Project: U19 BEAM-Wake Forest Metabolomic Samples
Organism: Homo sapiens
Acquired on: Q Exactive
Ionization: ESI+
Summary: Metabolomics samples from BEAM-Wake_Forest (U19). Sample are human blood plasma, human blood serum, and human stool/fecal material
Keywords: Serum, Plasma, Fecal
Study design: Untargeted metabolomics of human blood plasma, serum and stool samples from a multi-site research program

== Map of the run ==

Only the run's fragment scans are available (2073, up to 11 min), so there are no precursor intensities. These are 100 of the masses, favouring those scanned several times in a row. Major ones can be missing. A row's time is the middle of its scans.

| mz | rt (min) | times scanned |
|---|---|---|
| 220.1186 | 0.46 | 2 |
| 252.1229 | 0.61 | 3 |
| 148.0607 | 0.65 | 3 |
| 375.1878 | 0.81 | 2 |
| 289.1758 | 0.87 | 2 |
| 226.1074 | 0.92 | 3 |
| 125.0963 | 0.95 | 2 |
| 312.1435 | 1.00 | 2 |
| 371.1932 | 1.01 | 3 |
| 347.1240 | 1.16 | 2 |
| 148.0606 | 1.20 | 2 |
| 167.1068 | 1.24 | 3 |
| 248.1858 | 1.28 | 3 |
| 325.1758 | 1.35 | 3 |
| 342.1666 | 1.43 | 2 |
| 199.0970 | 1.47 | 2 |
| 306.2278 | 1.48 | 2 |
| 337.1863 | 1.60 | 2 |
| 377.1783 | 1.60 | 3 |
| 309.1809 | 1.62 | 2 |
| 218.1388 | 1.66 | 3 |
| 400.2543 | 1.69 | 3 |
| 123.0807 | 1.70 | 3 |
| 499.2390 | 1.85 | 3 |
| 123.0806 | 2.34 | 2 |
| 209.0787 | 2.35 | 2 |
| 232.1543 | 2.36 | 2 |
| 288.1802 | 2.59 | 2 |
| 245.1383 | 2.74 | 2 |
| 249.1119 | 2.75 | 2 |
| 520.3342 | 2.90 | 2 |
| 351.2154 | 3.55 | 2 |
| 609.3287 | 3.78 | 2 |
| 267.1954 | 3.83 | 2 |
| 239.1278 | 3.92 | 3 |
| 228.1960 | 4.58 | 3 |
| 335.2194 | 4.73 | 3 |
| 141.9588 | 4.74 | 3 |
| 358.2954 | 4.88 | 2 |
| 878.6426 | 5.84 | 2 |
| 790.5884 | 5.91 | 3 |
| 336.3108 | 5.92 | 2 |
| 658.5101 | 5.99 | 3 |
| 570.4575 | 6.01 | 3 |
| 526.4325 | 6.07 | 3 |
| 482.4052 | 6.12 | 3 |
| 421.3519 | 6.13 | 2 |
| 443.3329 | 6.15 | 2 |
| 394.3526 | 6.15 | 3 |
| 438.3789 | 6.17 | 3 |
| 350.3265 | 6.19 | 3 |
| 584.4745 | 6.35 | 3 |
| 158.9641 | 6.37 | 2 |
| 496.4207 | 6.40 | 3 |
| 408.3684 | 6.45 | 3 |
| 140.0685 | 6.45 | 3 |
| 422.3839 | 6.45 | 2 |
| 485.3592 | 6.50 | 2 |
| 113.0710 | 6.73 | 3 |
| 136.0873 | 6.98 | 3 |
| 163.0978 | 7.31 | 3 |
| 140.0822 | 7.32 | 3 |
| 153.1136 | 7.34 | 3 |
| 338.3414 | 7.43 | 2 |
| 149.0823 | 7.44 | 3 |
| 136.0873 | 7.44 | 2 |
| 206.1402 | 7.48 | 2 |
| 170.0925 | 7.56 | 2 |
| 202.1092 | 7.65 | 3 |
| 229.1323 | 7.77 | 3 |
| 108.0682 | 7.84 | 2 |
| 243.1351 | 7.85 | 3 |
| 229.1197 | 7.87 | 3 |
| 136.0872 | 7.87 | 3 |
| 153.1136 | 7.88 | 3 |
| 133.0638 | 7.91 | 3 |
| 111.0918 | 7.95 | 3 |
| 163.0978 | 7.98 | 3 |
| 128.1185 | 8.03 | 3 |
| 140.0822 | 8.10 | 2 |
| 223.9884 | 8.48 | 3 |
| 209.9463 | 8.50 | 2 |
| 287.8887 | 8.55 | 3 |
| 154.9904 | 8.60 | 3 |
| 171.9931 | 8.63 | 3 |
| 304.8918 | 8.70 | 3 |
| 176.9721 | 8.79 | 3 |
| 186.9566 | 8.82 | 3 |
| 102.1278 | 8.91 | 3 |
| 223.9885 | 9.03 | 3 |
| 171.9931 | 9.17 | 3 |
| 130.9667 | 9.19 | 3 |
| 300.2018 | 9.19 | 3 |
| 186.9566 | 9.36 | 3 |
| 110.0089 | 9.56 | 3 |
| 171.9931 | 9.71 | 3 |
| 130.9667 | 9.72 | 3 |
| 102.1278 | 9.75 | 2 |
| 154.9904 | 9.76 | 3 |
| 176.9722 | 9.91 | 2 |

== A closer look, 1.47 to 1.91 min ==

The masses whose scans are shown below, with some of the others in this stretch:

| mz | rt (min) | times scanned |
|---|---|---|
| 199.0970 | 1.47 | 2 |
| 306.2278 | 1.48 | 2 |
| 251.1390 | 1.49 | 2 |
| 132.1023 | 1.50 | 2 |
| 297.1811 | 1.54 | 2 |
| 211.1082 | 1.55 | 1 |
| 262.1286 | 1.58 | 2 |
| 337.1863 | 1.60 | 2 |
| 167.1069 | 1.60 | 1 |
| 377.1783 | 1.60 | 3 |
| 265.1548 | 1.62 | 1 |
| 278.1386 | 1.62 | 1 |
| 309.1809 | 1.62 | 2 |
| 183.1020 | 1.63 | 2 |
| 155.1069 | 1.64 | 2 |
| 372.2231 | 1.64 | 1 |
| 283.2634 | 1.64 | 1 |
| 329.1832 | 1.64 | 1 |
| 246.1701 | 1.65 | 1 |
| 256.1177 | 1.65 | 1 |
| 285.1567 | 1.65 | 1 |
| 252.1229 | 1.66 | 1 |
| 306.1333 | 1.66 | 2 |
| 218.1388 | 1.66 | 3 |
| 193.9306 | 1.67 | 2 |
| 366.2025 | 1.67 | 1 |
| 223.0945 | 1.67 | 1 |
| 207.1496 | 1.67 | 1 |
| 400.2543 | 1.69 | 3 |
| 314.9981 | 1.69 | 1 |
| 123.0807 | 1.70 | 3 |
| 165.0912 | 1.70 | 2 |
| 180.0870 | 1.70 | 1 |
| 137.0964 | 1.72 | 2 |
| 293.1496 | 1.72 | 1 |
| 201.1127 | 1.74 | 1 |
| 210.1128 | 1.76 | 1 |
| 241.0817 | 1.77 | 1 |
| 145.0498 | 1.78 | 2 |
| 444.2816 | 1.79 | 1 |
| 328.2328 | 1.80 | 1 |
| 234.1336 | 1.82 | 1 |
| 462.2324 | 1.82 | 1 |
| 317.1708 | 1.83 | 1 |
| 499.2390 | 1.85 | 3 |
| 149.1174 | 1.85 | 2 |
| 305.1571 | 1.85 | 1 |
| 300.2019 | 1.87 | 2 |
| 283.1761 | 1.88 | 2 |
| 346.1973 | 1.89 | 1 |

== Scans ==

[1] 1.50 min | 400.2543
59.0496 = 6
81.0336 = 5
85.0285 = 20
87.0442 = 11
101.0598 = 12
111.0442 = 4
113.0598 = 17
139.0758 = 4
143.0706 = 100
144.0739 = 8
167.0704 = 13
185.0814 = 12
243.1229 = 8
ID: Tentative composition C17H38NO9+.
Annotated peaks:
59.0496: C3H7O+
81.0336: C5H5O+
85.0285: C4H5O2+
87.0442: C4H7O2+
101.0598: C5H9O2+
111.0442: C6H7O2+
113.0598: C6H9O2+
139.0758: C8H11O2+
143.0706: C7H11O3+
167.0704: C9H11O3+
185.0814: C9H13O4+

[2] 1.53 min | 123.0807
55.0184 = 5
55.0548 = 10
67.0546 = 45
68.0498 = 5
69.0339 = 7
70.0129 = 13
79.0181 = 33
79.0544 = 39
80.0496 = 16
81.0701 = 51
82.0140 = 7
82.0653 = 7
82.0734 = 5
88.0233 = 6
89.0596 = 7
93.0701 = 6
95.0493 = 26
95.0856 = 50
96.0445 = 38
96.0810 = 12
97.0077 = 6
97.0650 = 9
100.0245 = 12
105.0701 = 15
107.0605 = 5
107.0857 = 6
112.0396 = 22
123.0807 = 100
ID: Likely formula C8H10O ([M+H]+, ion C8H11O+).
Annotated peaks:
55.0184: C3H3O+ (loss of C5H8)
55.0548: C4H7+ (loss of C4H4O)
67.0546: C5H7+ (loss of C3H4O)
69.0339: C4H5O+ (loss of C4H6)
79.0181: C5H3O+ (loss of C3H8)
79.0544: C6H7+ (loss of C2H4O)
81.0701: C6H9+ (loss of C2H2O)
93.0701: C7H9+ (loss of CH2O)
95.0493: C6H7O+ (loss of C2H4)
95.0856: C7H11+ (loss of CO)
97.0650: C6H9O+ (loss of C2H2)
105.0701: C8H9+ (loss of H2O)
123.0807: C8H11O+ (precursor)

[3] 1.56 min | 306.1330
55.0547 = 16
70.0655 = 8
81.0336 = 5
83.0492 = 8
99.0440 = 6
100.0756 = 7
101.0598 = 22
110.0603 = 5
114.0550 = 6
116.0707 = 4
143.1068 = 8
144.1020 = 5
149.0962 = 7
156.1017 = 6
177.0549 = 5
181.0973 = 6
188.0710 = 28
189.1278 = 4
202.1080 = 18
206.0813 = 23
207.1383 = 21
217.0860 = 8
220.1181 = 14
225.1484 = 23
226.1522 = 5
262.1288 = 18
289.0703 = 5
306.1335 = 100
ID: Tentative composition C16H20NO5+. This scan alone may not settle the call.
Annotated peaks:
55.0547: C4H7+
70.0655: C4H8N+
81.0336: C5H5O+
83.0492: C5H7O+
99.0440: C5H7O2+
100.0756: C5H10NO+
101.0598: C5H9O2+
110.0603: C6H8NO+ (loss of C10H12O4)
114.0550: C5H8NO2+ (loss of C11H12O3)
116.0707: C5H10NO2+ (loss of C11H10O3)
143.1068: C8H15O2+ (loss of C8H5NO3)
144.1020: C7H14NO2+ (loss of C9H6O3)
149.0962: C10H13O+ (loss of C6H7NO4)
156.1017: C8H14NO2+ (loss of C8H6O3)
177.0549: C10H9O3+ (loss of C6H11NO2)
188.0710: C11H10NO2+ (loss of C5H10O3)
189.1278: C13H17O+ (loss of C3H3NO4)
202.1080: C9H16NO4+ (loss of C7H4O)
206.0813: C11H12NO3+ (loss of C5H8O2)
207.1383: C13H19O2+ (loss of C3HNO3)
217.0860: C13H13O3+ (loss of C3H7NO2)
306.1335: C16H20NO5+ (precursor)

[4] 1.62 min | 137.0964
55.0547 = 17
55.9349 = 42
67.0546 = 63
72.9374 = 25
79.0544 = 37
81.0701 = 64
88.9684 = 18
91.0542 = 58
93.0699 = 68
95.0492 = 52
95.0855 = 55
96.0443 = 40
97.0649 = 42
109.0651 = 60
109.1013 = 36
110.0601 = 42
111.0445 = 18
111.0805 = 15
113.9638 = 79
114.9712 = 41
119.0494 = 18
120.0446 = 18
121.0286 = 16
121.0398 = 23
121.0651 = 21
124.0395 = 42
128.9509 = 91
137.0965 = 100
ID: Ion formula C9H13O+; adduct and structure open.
Annotated peaks:
55.0547: C4H7+ (loss of C5H6O)
67.0546: C5H7+ (loss of C4H6O)
79.0544: C6H7+ (loss of C3H6O)
81.0701: C6H9+ (loss of C3H4O)
91.0542: C7H7+ (loss of C2H6O)
93.0699: C7H9+ (loss of C2H4O)
95.0492: C6H7O+ (loss of C3H6)
95.0855: C7H11+ (loss of C2H2O)
97.0649: C6H9O+ (loss of C3H4)
109.0651: C7H9O+ (loss of C2H4)
109.1013: C8H13+ (loss of CO)
111.0805: C7H11O+ (loss of C2H2)
121.0651: C8H9O+ (loss of CH4)
137.0965: C9H13O+ (precursor)

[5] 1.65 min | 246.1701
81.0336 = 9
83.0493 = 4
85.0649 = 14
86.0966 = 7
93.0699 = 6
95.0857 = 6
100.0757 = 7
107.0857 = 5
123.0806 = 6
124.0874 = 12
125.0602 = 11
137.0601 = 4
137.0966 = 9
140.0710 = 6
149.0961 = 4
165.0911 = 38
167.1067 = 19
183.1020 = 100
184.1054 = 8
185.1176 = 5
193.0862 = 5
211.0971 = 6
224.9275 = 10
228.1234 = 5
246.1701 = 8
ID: Ion formula C12H24NO4+; adduct and structure open.
Annotated peaks:
81.0336: C5H5O+
83.0493: C5H7O+ (loss of C7H17NO3)
85.0649: C5H9O+ (loss of C7H15NO3)
93.0699: C7H9+
95.0857: C7H11+ (loss of C5H13NO4)
107.0857: C8H11+
123.0806: C8H11O+
125.0602: C7H9O2+
137.0966: C9H13O+
149.0961: C10H13O+
165.0911: C10H13O2+
167.1067: C10H15O2+
183.1020: C10H15O3+
185.1176: C10H17O3+ (loss of C2H7NO)
246.1701: C12H24NO4+ (precursor)

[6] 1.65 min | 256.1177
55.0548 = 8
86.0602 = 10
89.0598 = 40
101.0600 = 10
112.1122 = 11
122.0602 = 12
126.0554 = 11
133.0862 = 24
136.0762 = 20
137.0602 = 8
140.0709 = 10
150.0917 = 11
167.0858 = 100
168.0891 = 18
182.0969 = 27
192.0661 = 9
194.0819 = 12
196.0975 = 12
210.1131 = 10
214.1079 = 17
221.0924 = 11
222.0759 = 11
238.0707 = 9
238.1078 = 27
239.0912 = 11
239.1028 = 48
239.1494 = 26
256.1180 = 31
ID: Tentative composition C12H18NO5+.
Annotated peaks:
55.0548: C4H7+
86.0602: C4H8NO+ (loss of C8H10O4)
89.0598: C4H9O2+ (loss of C8H9NO3)
101.0600: C5H9O2+ (loss of C7H9NO3)
112.1122: C7H14N+ (loss of C5H4O5)
122.0602: C7H8NO+ (loss of C5H10O4)
126.0554: C6H8NO2+ (loss of C6H10O3)
133.0862: C6H13O3+ (loss of C6H5NO2)
136.0762: C8H10NO+ (loss of C4H8O4)
137.0602: C8H9O2+ (loss of C4H9NO3)
140.0709: C7H10NO2+ (loss of C5H8O3)
150.0917: C9H12NO+ (loss of C3H6O4)
192.0661: C10H10NO3+
194.0819: C10H12NO3+ (loss of C2H6O2)
196.0975: C10H14NO3+ (loss of C2H4O2)
210.1131: C11H16NO3+ (loss of CH2O2)
214.1079: C10H16NO4+ (loss of C2H2O)
222.0759: C11H12NO4+
238.1078: C12H16NO4+ (loss of H2O)
239.0912: C12H15O5+ (loss of NH3)
256.1180: C12H18NO5+ (precursor)

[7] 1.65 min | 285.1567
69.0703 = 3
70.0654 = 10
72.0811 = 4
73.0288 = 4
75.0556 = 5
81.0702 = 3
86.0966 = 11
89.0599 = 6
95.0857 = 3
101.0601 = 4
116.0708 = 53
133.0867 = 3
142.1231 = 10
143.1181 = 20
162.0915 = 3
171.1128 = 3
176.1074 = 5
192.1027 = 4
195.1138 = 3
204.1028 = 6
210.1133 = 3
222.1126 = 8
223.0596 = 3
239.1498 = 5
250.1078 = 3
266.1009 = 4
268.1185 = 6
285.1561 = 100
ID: Low-mass fragments fit 171.1128 C8H15N2O2+, 143.1181 C7H15N2O+, 142.1231 C8H16NO+, 116.0708 C5H10NO2+, 101.0601 C5H9O2+, 95.0857 C7H11+, 89.0599 C4H9O2+, 86.0966 C5H12N+, 81.0702 C6H9+, 75.0556 C2H7N2O+, 73.0288 C3H5O2+, 72.0811 C4H10N+, 70.0654 C4H8N+, 69.0703 C5H9+. Possible markers: 86.0966 (leucine or isoleucine immonium), 70.0654 (proline immonium).

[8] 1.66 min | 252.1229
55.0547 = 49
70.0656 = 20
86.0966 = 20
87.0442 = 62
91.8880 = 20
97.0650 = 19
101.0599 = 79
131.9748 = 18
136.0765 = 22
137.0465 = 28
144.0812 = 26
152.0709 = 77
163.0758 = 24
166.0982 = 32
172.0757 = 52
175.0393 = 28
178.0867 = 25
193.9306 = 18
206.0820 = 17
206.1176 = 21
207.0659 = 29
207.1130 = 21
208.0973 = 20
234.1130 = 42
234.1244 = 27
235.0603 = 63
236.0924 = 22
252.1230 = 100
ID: Likely formula C13H17NO4 ([M+H]+, ion C13H18NO4+).
Annotated peaks:
55.0547: C4H7+ (loss of C9H11NO4)
70.0656: C4H8N+ (loss of C9H10O4)
86.0966: C5H12N+ (loss of C8H6O4)
87.0442: C4H7O2+ (loss of C9H11NO2)
97.0650: C6H9O+ (loss of C7H9NO3)
101.0599: C5H9O2+ (loss of C8H9NO2)
136.0765: C8H10NO+ (loss of C5H8O3)
137.0465: C7H7NO2+•
144.0812: C10H10N+ (loss of C3H8O4)
152.0709: C8H10NO2+ (loss of C5H8O2)
163.0758: C10H11O2+ (loss of C3H7NO2)
166.0982: C10H14O2+•
172.0757: C11H10NO+
175.0393: C10H7O3+
178.0867: C10H12NO2+ (loss of C3H6O2)
206.0820: C11H12NO3+ (loss of C2H6O)
206.1176: C12H16NO2+ (loss of CH2O2)
207.0659: C11H11O4+ (loss of C2H7N)
208.0973: C11H14NO3+ (loss of C2H4O)
234.1130: C13H16NO3+ (loss of H2O)
236.0924: C12H14NO4+ (loss of CH4)
252.1230: C13H18NO4+ (precursor)

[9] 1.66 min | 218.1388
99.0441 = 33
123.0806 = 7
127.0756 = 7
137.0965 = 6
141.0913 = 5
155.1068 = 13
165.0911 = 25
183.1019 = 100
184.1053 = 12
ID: Likely formula C10H16O4 ([M+NH4]+, ion C10H20NO4+).
Candidates for C10H16O4 [M+NH4]+, with the chance of each:
0.18 6,9-dioxo-decanoic acid, CC(=O)CCC(=O)CCCCC(=O)O
0.82 other
Annotated peaks:
99.0441: C5H7O2+ (loss of C5H13NO2)
123.0806: C8H11O+
127.0756: C7H11O2+ (loss of C3H9NO2)
137.0965: C9H13O+
141.0913: C8H13O2+ (loss of C2H7NO2)
155.1068: C9H15O2+ (loss of CH5NO2)
165.0911: C10H13O2+ (loss of 2 H2O + NH3)
183.1019: C10H15O3+ (loss of H2O + NH3)

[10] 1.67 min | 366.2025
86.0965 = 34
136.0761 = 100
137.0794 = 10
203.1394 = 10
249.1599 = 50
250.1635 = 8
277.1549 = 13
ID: [M+H]+ of C18H27N3O5; a weak lead is Tyr-Leu-Ala, CC(C)CC(NC(=O)C(N)Cc1ccc(O)cc1)C(=O)NC(C)C(=O)O or something close to it.
Candidates for C18H27N3O5 [M+H]+, with the chance of each:
0.08 Tyr-Leu-Ala, CC(C)CC(NC(=O)C(N)Cc1ccc(O)cc1)C(=O)NC(C)C(=O)O
0.03 Tyr-Ile-Ala, CCC(C)C(NC(=O)C(N)Cc1ccc(O)cc1)C(=O)NC(C)C(=O)O
0.89 other
Annotated peaks:
86.0965: C5H12N+
136.0761: C8H10NO+
203.1394: C9H19N2O3+ (loss of C9H9NO2)
249.1599: C14H21N2O2+ (loss of C4H7NO3)
277.1549: C15H21N2O3+ (loss of C3H7NO2)

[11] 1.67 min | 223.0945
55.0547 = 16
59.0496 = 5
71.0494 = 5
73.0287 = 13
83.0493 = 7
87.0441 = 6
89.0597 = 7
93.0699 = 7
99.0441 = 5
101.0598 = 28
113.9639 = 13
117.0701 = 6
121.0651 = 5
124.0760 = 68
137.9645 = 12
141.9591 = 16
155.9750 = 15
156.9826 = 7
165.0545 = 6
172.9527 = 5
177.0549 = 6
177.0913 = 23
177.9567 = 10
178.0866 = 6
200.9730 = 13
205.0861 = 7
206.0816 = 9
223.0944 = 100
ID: Comes out with scan 9, and together they fit one molecule, C10H16O4, as [M+NH4]+ there and [M+Na]+ here. That would make the ion C10H16NaO4+.

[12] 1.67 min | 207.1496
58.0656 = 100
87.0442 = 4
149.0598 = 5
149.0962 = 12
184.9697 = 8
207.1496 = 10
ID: Likely formula C12H18N2O ([M+H]+, ion C12H19N2O+).
Annotated peaks:
58.0656: C3H8N+ (loss of C9H11NO)
149.0962: C10H13O+ (loss of C2H6N2)
207.1496: C12H19N2O+ (precursor)

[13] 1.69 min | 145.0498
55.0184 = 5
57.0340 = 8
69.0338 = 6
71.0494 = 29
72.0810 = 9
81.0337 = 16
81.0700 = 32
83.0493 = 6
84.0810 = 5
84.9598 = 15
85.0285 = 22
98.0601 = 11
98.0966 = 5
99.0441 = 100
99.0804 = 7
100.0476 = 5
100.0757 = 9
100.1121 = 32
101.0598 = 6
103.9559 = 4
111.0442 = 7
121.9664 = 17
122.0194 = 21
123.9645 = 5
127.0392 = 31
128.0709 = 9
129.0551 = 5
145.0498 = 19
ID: Ion formula C6H9O4+; adduct and structure open.
Annotated peaks:
55.0184: C3H3O+ (loss of C3H6O3)
57.0340: C3H5O+ (loss of C3H4O3)
69.0338: C4H5O+ (loss of C2H4O3)
71.0494: C4H7O+ (loss of C2H2O3)
81.0337: C5H5O+ (loss of CH2O2 + H2O)
83.0493: C5H7O+ (loss of CH2O3)
85.0285: C4H5O2+ (loss of C2H4O2)
99.0441: C5H7O2+ (loss of CH2O2)
101.0598: C5H9O2+ (loss of CO2)
127.0392: C6H7O3+ (loss of H2O)
145.0498: C6H9O4+ (precursor)

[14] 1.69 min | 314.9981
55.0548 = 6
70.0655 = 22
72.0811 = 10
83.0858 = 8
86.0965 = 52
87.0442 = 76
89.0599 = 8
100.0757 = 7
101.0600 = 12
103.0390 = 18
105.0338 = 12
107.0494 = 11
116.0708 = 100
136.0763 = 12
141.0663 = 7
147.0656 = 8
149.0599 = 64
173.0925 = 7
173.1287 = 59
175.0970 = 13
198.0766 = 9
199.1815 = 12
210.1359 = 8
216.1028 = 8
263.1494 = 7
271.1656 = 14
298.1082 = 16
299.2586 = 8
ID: Low-mass fragments fit 107.0494 C7H7O+, 103.0390 C4H7O3+, 101.0600 C5H9O2+, 100.0757 C5H10NO+, 89.0599 C4H9O2+, 87.0442 C4H7O2+, 86.0965 C5H12N+, 83.0858 C6H11+, 72.0811 C4H10N+, 70.0655 C4H8N+, 55.0548 C4H7+. Possible markers: 86.0965 (leucine or isoleucine immonium), 70.0655 (proline immonium).

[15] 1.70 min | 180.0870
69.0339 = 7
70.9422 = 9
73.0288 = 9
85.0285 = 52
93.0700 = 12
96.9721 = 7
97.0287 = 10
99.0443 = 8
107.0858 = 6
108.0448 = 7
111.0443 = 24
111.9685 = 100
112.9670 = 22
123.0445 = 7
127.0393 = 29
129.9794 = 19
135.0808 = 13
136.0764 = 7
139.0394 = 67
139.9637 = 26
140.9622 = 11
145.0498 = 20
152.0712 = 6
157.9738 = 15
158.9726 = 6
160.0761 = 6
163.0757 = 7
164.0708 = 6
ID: Likely formula C6H10O5 ([M+NH4]+, ion C6H14NO5+). Some main peaks are unassigned, so the spectrum may be mixed.

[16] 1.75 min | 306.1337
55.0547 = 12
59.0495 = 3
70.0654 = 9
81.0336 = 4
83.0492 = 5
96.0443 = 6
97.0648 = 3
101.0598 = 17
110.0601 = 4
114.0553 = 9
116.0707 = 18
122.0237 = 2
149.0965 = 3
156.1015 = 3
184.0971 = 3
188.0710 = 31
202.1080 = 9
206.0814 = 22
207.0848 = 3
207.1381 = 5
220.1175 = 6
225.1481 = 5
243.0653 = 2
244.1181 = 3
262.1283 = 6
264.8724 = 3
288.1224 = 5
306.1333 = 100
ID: Ion formula C16H20NO5+; adduct and structure open.
Annotated peaks:
55.0547: C4H7+
59.0495: C3H7O+
70.0654: C4H8N+
81.0336: C5H5O+
83.0492: C5H7O+
96.0443: C5H6NO+
97.0648: C6H9O+
101.0598: C5H9O2+
110.0601: C6H8NO+ (loss of C10H12O4)
114.0553: C5H8NO2+ (loss of C11H12O3)
116.0707: C5H10NO2+ (loss of C11H10O3)
122.0237: C6H4NO2+ (loss of C10H16O3)
149.0965: C10H13O+ (loss of C6H7NO4)
156.1015: C8H14NO2+ (loss of C8H6O3)
184.0971: C9H14NO3+ (loss of C7H6O2)
188.0710: C11H10NO2+ (loss of C5H10O3)
202.1080: C9H16NO4+ (loss of C7H4O)
206.0814: C11H12NO3+ (loss of C5H8O2)
207.1381: C13H19O2+ (loss of C3HNO3)
243.0653: C14H11O4+
306.1333: C16H20NO5+ (precursor)

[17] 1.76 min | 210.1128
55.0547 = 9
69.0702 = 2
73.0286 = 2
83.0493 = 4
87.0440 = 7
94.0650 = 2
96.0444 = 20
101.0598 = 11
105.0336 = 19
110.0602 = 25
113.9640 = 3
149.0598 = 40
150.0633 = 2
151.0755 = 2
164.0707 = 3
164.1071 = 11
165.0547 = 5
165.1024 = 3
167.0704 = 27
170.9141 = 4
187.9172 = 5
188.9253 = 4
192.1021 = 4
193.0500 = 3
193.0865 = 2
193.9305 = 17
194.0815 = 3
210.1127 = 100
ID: Ion formula C11H16NO3+; adduct and structure open.
Annotated peaks:
55.0547: C4H7+ (loss of C7H9NO3)
69.0702: C5H9+ (loss of C6H7NO3)
73.0286: C3H5O2+ (loss of C8H11NO)
83.0493: C5H7O+ (loss of C6H9NO2)
87.0440: C4H7O2+ (loss of C7H9NO)
94.0650: C6H8N+ (loss of C5H8O3)
96.0444: C5H6NO+ (loss of C6H10O2)
101.0598: C5H9O2+ (loss of C6H7NO)
105.0336: C7H5O+ (loss of C4H11NO2)
110.0602: C6H8NO+ (loss of C5H8O2)
149.0598: C9H9O2+ (loss of C2H7NO)
151.0755: C9H11O2+ (loss of C2H5NO)
164.0707: C9H10NO2+ (loss of C2H6O)
164.1071: C10H14NO+ (loss of CH2O2)
165.0547: C9H9O3+ (loss of C2H7N)
167.0704: C9H11O3+ (loss of C2H5N)
192.1021: C11H14NO2+ (loss of H2O)
193.0865: C11H13O3+ (loss of NH3)
194.0815: C10H12NO3+ (loss of CH4)
210.1127: C11H16NO3+ (precursor)

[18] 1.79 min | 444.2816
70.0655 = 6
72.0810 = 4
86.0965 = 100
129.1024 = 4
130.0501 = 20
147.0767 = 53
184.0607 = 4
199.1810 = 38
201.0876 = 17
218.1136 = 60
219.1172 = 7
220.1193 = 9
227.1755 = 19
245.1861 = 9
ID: Likely formula C20H37N5O6 ([M+H]+, ion C20H38N5O6+).
Annotated peaks:
70.0655: C4H8N+
72.0810: C4H10N+
86.0965: C5H12N+
129.1024: C6H13N2O+
130.0501: C5H8NO3+
147.0767: C5H11N2O3+
184.0607: C8H10NO4+
199.1810: C11H23N2O+
201.0876: C8H13N2O4+
218.1136: C8H16N3O4+
227.1755: C12H23N2O2+
245.1861: C12H25N2O3+ (loss of C8H13N3O3)

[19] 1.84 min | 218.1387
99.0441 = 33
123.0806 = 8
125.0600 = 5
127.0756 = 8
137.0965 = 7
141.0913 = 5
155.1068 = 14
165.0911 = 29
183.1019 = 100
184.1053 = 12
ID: Likely formula C10H16O4 ([M+NH4]+, ion C10H20NO4+).
Candidates for C10H16O4 [M+NH4]+, with the chance of each:
0.18 6,9-dioxo-decanoic acid, CC(=O)CCC(=O)CCCCC(=O)O
0.82 other
Annotated peaks:
99.0441: C5H7O2+ (loss of C5H13NO2)
123.0806: C8H11O+
125.0600: C7H9O2+
127.0756: C7H11O2+ (loss of C3H9NO2)
137.0965: C9H13O+
141.0913: C8H13O2+ (loss of C2H7NO2)
155.1068: C9H15O2+ (loss of CH5NO2)
165.0911: C10H13O2+ (loss of 2 H2O + NH3)
183.1019: C10H15O3+ (loss of H2O + NH3)

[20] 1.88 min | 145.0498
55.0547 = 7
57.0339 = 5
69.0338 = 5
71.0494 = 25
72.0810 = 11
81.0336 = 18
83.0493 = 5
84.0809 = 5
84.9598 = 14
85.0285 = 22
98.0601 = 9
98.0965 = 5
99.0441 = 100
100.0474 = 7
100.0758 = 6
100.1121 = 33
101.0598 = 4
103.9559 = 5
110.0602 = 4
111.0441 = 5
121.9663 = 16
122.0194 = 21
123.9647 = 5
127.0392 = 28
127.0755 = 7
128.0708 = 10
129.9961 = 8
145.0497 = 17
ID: Ion formula C6H9O4+; adduct and structure open.
Annotated peaks:
55.0547: C4H7+ (loss of C2H2O4)
57.0339: C3H5O+ (loss of C3H4O3)
69.0338: C4H5O+ (loss of C2H4O3)
71.0494: C4H7O+ (loss of C2H2O3)
81.0336: C5H5O+ (loss of CH2O2 + H2O)
83.0493: C5H7O+ (loss of CH2O3)
85.0285: C4H5O2+ (loss of C2H4O2)
99.0441: C5H7O2+ (loss of CH2O2)
101.0598: C5H9O2+ (loss of CO2)
127.0392: C6H7O3+ (loss of H2O)
145.0497: C6H9O4+ (precursor)

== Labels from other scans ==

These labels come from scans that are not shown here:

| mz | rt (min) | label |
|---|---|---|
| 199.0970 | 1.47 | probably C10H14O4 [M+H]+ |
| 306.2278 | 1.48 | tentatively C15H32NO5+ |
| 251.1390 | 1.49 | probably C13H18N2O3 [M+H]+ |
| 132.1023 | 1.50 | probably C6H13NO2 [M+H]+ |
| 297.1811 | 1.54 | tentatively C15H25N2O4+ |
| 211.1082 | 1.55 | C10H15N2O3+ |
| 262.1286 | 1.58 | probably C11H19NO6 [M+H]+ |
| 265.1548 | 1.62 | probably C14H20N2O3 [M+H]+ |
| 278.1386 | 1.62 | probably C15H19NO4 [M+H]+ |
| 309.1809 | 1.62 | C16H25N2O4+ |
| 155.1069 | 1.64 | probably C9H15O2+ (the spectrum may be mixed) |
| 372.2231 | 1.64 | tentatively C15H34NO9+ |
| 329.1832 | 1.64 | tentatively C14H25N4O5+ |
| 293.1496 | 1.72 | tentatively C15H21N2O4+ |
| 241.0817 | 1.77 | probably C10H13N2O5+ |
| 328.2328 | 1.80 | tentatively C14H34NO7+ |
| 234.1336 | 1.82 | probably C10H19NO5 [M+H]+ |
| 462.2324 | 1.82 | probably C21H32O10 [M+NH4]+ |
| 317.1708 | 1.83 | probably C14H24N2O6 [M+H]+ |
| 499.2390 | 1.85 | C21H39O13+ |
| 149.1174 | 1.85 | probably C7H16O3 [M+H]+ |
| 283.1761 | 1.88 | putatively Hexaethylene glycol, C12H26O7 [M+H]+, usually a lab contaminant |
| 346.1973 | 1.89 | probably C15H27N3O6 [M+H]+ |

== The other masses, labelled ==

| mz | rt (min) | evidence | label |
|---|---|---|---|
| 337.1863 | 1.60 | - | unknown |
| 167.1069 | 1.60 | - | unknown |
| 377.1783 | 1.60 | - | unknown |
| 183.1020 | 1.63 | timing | probably [M+H-H2O]+ of the molecule that gives 218.1388 (C10H16O4) |
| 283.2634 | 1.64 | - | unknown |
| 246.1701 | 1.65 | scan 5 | C12H24NO4+ |
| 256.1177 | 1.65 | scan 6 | tentatively C12H18NO5+ |
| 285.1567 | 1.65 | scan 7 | unknown |
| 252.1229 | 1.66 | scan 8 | probably C13H17NO4 [M+H]+ |
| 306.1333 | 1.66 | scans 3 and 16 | tentatively C16H20NO5+ |
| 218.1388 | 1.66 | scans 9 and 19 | probably C10H16O4 [M+NH4]+ |
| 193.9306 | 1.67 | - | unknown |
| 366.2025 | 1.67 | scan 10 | tentatively Tyr-Leu-Ala or an isomer, C18H27N3O5 [M+H]+ |
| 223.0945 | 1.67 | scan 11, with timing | probably [M+Na]+ of the molecule that gives 218.1388 (C10H16O4) |
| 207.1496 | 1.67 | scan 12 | probably C12H18N2O [M+H]+ |
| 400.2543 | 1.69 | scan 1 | tentatively C17H38NO9+ |
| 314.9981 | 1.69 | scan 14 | unknown |
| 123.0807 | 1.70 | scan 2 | probably C8H10O [M+H]+ |
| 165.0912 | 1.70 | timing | probably [M+H-2H2O]+ of the molecule that gives 218.1388 (C10H16O4) |
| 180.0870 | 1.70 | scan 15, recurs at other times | probably C6H10O5 [M+NH4]+ (the spectrum may be mixed) (perhaps background, or a peak's tail) |
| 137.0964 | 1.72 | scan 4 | C9H13O+ |
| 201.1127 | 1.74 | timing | probably [M+H]+ of the molecule that gives 218.1388 (C10H16O4) |
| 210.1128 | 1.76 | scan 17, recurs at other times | C11H16NO3+ (perhaps background, or a peak's tail) |
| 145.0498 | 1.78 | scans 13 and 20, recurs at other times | C6H9O4+ (perhaps background, or a peak's tail) |
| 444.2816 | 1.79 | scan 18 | probably C20H37N5O6 [M+H]+ |
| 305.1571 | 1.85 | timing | probably [M+Na]+ of the molecule that gives 283.1761 (putatively Hexaethylene glycol), usually a lab contaminant |
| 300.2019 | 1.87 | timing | probably [M+NH4]+ of the molecule that gives 283.1761 (putatively Hexaethylene glycol), usually a lab contaminant |

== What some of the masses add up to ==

- At 1.66 min, 5 masses probably come from one molecule, C10H16O4: 218.1388 [M+NH4]+, 201.1127 [M+H]+, 223.0945 [M+Na]+, 183.1020 [M+H-H2O]+ and 165.0912 [M+H-2H2O]+.
- At 1.88 min, 3 masses probably come from one molecule, putatively Hexaethylene glycol (C12H26O7), usually a lab contaminant: 283.1761 [M+H]+, 305.1571 [M+Na]+ and 300.2019 [M+NH4]+.